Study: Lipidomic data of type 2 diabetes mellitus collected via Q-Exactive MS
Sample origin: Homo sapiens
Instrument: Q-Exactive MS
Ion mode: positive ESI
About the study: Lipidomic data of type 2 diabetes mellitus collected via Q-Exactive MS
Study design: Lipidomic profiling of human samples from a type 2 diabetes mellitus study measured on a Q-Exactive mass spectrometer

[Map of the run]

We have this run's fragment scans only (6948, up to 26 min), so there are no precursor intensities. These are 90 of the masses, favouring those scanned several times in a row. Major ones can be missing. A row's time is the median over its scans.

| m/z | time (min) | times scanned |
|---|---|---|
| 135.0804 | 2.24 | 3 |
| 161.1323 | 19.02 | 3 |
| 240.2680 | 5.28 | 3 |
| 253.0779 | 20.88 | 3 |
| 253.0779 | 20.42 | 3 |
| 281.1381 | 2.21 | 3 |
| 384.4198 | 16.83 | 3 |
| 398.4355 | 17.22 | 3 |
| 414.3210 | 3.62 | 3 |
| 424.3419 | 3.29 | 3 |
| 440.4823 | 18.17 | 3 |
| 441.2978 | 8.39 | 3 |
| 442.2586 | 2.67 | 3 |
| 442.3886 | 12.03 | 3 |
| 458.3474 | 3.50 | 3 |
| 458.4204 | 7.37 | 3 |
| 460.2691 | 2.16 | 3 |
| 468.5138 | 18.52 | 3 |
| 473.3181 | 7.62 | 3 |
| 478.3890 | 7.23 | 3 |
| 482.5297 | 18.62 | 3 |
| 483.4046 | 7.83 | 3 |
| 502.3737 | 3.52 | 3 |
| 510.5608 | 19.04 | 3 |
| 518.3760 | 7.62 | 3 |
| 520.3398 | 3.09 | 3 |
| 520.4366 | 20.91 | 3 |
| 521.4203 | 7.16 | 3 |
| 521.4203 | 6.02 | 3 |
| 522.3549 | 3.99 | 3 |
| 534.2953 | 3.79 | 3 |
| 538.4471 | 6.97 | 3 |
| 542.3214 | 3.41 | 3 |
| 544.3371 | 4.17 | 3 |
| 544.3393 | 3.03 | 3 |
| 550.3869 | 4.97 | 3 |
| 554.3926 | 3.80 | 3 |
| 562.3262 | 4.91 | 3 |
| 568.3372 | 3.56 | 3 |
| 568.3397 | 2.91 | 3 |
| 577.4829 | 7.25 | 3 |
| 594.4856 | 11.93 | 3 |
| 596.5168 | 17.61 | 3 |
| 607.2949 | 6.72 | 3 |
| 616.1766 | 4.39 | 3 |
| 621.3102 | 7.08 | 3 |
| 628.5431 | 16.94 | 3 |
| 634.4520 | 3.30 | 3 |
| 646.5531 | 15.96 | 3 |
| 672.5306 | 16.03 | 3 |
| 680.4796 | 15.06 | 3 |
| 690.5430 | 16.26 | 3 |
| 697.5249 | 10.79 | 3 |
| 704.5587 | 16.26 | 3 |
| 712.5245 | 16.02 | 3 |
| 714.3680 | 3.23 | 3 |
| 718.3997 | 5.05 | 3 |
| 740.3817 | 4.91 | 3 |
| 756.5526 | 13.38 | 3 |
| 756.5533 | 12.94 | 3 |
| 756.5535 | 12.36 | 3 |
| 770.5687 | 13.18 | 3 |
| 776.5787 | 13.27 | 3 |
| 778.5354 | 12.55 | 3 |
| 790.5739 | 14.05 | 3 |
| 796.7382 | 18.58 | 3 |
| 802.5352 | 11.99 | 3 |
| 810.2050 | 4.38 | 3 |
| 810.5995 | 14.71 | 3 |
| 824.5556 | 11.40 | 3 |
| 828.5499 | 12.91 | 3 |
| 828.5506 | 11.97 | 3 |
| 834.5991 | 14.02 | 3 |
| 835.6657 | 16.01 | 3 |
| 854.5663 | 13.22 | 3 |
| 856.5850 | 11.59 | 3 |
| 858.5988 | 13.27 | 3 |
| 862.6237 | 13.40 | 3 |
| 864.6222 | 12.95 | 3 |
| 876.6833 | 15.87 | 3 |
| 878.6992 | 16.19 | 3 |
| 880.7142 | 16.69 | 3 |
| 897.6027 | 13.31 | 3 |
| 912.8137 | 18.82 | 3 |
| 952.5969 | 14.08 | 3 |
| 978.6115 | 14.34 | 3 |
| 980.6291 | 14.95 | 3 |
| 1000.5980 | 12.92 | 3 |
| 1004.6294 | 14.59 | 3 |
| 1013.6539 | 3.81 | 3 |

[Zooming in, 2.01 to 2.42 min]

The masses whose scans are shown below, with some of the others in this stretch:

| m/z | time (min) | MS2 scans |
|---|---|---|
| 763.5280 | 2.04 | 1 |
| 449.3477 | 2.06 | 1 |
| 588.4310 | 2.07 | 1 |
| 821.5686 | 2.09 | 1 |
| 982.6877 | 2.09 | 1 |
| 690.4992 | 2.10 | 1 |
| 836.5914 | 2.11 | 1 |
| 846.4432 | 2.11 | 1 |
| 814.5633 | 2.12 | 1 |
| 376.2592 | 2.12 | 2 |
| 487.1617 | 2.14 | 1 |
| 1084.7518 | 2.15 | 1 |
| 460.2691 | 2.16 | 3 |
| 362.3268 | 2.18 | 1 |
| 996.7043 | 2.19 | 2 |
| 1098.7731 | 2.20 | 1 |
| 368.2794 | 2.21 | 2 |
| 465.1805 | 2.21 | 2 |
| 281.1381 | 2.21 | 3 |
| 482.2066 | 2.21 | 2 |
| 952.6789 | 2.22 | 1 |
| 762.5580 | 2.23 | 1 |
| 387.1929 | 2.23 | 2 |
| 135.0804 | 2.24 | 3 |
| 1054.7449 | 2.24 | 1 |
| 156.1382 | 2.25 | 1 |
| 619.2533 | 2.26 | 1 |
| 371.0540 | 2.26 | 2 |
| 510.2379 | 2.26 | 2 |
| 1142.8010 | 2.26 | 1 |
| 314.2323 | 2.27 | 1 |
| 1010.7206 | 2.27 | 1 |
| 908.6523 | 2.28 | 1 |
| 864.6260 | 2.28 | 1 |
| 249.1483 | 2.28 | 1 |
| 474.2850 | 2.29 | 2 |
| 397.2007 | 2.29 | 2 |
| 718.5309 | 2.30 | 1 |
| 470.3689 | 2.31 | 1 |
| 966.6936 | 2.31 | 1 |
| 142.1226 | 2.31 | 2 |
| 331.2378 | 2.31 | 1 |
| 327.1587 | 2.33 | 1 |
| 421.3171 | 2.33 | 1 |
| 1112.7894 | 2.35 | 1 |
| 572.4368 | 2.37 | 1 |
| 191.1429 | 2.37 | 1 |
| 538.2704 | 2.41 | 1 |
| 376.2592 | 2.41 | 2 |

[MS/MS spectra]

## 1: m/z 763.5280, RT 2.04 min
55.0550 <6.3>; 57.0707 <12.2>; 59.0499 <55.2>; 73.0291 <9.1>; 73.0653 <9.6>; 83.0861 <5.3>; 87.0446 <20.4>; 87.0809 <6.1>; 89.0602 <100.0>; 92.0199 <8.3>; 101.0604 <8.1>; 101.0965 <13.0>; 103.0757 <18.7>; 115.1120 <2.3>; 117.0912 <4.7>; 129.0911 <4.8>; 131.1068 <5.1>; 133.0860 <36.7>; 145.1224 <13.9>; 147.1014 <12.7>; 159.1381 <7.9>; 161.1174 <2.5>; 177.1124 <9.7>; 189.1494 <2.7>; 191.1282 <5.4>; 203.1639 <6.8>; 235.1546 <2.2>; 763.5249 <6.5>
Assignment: Low-mass fragments fit 145.1224 C8H17O2+, 133.0860 C6H13O3+, 103.0757 C5H11O2+, 89.0602 C4H9O2+, 87.0446 C4H7O2+. Commonly read as 133.0860 (polyethylene glycol unit), 89.0602 (polyethylene glycol unit), though other structures fit.

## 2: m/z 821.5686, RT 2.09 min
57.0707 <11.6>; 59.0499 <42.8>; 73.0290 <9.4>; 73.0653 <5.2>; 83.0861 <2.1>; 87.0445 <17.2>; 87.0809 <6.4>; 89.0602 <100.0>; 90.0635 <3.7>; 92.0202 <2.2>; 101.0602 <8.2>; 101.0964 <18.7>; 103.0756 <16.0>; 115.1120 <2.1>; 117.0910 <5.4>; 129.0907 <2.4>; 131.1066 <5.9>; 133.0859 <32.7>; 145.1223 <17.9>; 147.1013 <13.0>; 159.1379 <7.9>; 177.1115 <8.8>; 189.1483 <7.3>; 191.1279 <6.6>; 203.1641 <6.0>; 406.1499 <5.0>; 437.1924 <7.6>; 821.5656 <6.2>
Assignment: Low-mass fragments fit 145.1223 C8H17O2+, 133.0859 C6H13O3+, 101.0964 C6H13O+, 89.0602 C4H9O2+, 87.0445 C4H7O2+. Commonly read as 133.0859 (polyethylene glycol unit), 89.0602 (polyethylene glycol unit), though other structures fit.

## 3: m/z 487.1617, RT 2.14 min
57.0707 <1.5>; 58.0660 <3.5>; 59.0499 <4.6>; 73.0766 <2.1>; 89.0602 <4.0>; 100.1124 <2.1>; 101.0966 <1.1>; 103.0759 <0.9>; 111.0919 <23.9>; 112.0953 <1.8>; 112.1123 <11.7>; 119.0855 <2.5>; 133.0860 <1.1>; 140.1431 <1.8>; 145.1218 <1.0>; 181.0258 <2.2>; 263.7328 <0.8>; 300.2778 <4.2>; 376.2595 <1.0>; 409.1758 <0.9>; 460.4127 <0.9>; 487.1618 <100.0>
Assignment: Tentative composition C20H34NaO8P2+. Another ion of the same compound would help confirm this.

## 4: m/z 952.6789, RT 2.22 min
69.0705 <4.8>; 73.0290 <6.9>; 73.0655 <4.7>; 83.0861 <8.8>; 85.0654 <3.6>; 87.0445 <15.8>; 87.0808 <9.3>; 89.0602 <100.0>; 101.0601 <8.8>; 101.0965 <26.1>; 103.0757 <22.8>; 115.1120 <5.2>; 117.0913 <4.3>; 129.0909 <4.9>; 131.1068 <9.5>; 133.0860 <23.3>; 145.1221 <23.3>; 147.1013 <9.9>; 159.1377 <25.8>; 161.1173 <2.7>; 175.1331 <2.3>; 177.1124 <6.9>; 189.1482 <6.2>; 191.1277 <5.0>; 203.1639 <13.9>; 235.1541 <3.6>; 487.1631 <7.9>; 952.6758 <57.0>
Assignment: Low-mass fragments fit 133.0860 C6H13O3+, 103.0757 C5H11O2+, 101.0965 C6H13O+, 89.0602 C4H9O2+, 87.0445 C4H7O2+. Commonly read as 133.0860 (polyethylene glycol unit), 89.0602 (polyethylene glycol unit), though other structures fit.

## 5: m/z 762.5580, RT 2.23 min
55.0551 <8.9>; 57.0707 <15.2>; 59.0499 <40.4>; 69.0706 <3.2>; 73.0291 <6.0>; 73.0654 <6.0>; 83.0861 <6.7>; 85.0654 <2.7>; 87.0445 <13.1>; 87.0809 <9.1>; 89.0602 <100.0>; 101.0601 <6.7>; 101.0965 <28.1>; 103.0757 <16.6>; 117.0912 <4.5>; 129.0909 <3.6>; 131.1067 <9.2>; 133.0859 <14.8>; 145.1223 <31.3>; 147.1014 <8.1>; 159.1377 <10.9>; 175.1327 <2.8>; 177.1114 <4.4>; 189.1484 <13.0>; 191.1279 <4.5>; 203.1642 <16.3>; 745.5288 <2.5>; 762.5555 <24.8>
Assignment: Fragment formulas: 203.1642 C11H23O3+, 145.1223 C8H17O2+, 103.0757 C5H11O2+, 101.0965 C6H13O+, 89.0602 C4H9O2+, 59.0499 C3H7O+. Tentative composition C37H80NO14+. Class: Organooxygen compounds.

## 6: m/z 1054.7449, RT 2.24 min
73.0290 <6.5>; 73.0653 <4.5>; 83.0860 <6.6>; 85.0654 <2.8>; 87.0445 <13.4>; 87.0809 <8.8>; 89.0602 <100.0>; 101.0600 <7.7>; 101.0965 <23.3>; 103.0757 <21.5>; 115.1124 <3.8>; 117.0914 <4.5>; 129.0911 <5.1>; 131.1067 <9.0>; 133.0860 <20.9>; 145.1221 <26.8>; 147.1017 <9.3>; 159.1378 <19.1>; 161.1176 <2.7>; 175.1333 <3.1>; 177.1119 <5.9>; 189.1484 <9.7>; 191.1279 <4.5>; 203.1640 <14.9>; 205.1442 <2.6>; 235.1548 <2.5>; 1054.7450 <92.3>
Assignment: Low-mass fragments fit 133.0860 C6H13O3+, 103.0757 C5H11O2+, 101.0965 C6H13O+, 89.0602 C4H9O2+, 87.0445 C4H7O2+. Commonly read as 133.0860 (polyethylene glycol unit), 89.0602 (polyethylene glycol unit), though other structures fit.

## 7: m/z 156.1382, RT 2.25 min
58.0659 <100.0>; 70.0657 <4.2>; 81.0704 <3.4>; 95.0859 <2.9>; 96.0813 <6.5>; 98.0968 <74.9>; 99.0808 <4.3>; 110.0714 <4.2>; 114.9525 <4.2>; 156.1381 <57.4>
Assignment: Fragment formulas: 98.0968 C6H12N+, 58.0659 C3H8N+. [M+H]+ of C9H17NO; best candidate, uncertain: Triacetonamine, CC1(C)CC(=O)CC(C)(C)N1.
Candidates for C9H17NO [M+H]+, with the chance of each: Triacetonamine, CC1(C)CC(=O)CC(C)(C)N1, p=66%; none of these, p=34%

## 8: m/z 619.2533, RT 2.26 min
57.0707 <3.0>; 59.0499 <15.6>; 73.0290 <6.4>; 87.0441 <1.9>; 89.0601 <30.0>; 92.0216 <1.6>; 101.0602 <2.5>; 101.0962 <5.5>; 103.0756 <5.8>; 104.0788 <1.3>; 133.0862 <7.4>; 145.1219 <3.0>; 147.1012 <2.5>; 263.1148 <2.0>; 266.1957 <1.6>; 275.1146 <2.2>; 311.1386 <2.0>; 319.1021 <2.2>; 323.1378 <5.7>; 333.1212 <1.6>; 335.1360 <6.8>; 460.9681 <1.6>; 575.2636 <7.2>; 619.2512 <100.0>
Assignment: C34H36N4NaO6+; most likely C34H36N4O6 as [M+Na]+. No structure assigned. Class: Tetrapyrroles and derivatives. Another ion of the same compound would help confirm this.

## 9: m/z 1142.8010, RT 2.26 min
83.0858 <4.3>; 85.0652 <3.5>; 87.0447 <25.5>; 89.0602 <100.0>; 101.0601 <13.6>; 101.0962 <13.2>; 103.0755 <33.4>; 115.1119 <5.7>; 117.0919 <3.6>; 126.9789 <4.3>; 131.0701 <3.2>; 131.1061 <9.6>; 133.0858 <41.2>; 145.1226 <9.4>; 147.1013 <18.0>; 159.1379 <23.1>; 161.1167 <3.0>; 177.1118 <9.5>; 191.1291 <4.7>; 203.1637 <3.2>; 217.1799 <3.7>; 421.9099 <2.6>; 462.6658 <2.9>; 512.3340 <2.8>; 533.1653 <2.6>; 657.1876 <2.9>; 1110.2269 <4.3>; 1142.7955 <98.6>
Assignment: Low-mass fragments fit 103.0755 C5H11O2+, 101.0962 C6H13O+, 101.0601 C5H9O2+, 89.0602 C4H9O2+, 87.0447 C4H7O2+. Commonly read as 89.0602 (polyethylene glycol unit), though other structures fit.

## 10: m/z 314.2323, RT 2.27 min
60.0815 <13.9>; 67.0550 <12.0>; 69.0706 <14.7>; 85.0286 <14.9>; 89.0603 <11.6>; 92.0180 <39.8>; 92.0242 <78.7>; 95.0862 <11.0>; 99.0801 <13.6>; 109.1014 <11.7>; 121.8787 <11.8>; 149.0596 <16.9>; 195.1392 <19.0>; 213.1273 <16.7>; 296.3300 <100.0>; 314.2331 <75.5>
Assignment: Tentative composition C17H32NO4+. This scan alone may not settle the call.

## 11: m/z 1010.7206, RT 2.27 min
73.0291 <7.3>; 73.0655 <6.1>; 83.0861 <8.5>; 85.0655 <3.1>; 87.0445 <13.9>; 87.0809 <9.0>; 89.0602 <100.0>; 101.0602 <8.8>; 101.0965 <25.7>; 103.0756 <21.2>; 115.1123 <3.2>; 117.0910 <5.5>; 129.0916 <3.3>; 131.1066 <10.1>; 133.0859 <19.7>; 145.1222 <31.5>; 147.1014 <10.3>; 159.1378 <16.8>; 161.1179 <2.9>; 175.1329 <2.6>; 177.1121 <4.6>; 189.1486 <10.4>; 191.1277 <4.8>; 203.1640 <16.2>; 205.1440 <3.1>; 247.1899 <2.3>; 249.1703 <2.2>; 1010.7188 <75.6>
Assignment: Low-mass fragments fit 133.0859 C6H13O3+, 103.0756 C5H11O2+, 101.0965 C6H13O+, 89.0602 C4H9O2+, 87.0445 C4H7O2+. Commonly read as 133.0859 (polyethylene glycol unit), 89.0602 (polyethylene glycol unit), though other structures fit.

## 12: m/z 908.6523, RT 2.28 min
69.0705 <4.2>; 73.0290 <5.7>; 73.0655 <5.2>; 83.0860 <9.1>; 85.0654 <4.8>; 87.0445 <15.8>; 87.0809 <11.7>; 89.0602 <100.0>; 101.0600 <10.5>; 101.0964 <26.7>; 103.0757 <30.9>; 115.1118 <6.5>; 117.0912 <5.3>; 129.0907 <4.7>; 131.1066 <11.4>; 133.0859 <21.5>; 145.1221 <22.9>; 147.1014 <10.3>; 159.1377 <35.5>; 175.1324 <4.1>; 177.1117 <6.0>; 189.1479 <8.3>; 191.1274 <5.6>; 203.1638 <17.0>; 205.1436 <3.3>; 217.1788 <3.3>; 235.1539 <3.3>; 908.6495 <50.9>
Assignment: Low-mass fragments fit 133.0859 C6H13O3+, 103.0757 C5H11O2+, 101.0964 C6H13O+, 89.0602 C4H9O2+, 87.0445 C4H7O2+. Commonly read as 133.0859 (polyethylene glycol unit), 89.0602 (polyethylene glycol unit), though other structures fit.

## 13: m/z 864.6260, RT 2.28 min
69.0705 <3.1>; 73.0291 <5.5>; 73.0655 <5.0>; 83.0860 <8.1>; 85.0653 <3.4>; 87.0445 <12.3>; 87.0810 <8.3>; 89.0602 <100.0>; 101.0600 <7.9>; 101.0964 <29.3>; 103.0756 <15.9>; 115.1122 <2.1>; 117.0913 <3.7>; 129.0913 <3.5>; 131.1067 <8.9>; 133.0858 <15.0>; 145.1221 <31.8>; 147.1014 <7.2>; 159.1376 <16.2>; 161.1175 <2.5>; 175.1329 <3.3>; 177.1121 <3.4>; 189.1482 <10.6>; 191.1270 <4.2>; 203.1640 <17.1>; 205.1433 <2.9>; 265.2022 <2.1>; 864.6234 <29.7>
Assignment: Low-mass fragments fit 133.0858 C6H13O3+, 103.0756 C5H11O2+, 101.0964 C6H13O+, 89.0602 C4H9O2+, 87.0445 C4H7O2+. Commonly read as 89.0602 (polyethylene glycol unit), though other structures fit.

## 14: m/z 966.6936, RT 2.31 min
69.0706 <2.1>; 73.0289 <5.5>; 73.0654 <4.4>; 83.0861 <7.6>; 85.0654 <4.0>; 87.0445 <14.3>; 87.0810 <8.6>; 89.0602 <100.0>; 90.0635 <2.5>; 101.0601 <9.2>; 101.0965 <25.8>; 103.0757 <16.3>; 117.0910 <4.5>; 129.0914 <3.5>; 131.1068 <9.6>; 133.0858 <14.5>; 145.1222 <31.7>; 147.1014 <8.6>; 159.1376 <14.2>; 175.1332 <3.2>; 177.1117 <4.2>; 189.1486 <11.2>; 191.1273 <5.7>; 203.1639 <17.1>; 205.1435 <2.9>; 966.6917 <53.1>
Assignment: Low-mass fragments fit 133.0858 C6H13O3+, 103.0757 C5H11O2+, 101.0965 C6H13O+, 89.0602 C4H9O2+, 87.0445 C4H7O2+. Commonly read as 89.0602 (polyethylene glycol unit), though other structures fit.

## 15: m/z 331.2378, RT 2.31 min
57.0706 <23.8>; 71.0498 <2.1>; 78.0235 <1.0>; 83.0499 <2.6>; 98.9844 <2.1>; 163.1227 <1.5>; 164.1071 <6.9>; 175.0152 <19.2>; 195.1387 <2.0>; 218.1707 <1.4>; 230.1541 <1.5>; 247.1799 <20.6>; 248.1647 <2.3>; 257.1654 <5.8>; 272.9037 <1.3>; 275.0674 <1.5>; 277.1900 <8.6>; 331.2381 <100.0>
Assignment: Assigned product ions: 257.1654 C16H21N2O+, 164.1071 C10H14NO+, 57.0706 C4H9+. C20H31N2O2+; most likely C20H30N2O2 as [M+H]+. No structure assigned.

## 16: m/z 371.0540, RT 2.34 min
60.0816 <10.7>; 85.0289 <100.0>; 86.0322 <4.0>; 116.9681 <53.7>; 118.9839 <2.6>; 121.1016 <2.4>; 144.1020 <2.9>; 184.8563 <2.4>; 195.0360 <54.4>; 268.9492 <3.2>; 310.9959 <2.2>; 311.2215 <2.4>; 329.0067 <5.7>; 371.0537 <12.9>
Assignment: Reads as metal adduct ion. This scan alone may not settle the call.

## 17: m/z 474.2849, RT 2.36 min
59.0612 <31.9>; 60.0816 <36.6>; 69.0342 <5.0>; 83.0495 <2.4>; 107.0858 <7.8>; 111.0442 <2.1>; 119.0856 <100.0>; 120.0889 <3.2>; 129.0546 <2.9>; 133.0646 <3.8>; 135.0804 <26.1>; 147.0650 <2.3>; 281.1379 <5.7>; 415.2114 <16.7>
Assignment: Low-mass fragments fit 135.0804 C9H11O+, 119.0856 C9H11+, 107.0858 C8H11+.

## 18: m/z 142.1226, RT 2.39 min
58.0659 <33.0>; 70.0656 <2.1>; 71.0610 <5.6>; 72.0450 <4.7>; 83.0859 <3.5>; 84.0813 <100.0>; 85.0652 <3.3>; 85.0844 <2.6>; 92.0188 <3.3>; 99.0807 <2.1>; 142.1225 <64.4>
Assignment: Peaks explained: 84.0813 C5H10N+, 72.0450 C3H6NO+, 58.0659 C3H8N+. C8H16NO+; most likely C8H15NO as [M+H]+. No structure assigned.

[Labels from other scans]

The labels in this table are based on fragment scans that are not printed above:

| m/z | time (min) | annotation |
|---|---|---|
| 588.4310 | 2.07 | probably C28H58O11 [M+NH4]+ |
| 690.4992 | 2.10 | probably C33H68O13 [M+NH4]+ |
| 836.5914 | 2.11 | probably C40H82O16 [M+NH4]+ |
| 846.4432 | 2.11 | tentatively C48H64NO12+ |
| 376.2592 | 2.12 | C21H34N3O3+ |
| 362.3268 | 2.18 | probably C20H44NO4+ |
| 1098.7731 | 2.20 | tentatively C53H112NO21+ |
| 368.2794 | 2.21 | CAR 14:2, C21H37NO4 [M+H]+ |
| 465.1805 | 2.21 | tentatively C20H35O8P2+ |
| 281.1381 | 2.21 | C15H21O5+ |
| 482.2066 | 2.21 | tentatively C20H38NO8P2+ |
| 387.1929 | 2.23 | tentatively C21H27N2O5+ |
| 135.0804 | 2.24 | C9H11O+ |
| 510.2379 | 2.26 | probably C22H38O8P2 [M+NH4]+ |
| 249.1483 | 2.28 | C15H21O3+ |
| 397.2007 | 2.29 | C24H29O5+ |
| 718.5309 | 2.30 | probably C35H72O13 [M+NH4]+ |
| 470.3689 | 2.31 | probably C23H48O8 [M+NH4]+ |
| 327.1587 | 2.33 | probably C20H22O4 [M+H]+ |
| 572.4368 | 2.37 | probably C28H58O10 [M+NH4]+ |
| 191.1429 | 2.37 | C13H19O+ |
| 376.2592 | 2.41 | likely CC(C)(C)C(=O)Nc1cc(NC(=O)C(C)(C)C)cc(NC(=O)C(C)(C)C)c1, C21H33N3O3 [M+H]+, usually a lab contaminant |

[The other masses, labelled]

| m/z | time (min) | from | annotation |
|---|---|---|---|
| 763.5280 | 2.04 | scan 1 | unknown |
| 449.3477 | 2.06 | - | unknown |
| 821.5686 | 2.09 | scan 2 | unknown |
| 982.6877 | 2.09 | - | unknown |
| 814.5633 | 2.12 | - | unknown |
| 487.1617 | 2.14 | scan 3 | tentatively C20H34NaO8P2+ |
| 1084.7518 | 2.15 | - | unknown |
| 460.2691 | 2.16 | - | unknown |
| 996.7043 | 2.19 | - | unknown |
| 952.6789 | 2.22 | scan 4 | unknown |
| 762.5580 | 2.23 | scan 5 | tentatively C37H80NO14+ |
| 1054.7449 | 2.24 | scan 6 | unknown |
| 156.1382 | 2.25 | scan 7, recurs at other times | tentatively Triacetonamine, C9H17NO [M+H]+, usually a lab contaminant (perhaps background, or a peak's tail) |
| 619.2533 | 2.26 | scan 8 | probably C34H36N4O6 [M+Na]+ |
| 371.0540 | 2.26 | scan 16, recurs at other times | probably a metal adduct ion (perhaps background, or a peak's tail) |
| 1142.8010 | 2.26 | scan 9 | unknown |
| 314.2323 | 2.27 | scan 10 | tentatively C17H32NO4+ |
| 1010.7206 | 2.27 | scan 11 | unknown |
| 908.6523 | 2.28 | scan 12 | unknown |
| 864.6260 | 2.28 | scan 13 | unknown |
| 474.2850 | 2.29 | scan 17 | unknown |
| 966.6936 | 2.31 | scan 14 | unknown |
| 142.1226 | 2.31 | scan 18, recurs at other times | probably C8H15NO [M+H]+ (perhaps background, or a peak's tail) |
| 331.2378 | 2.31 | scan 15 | probably C20H30N2O2 [M+H]+ |
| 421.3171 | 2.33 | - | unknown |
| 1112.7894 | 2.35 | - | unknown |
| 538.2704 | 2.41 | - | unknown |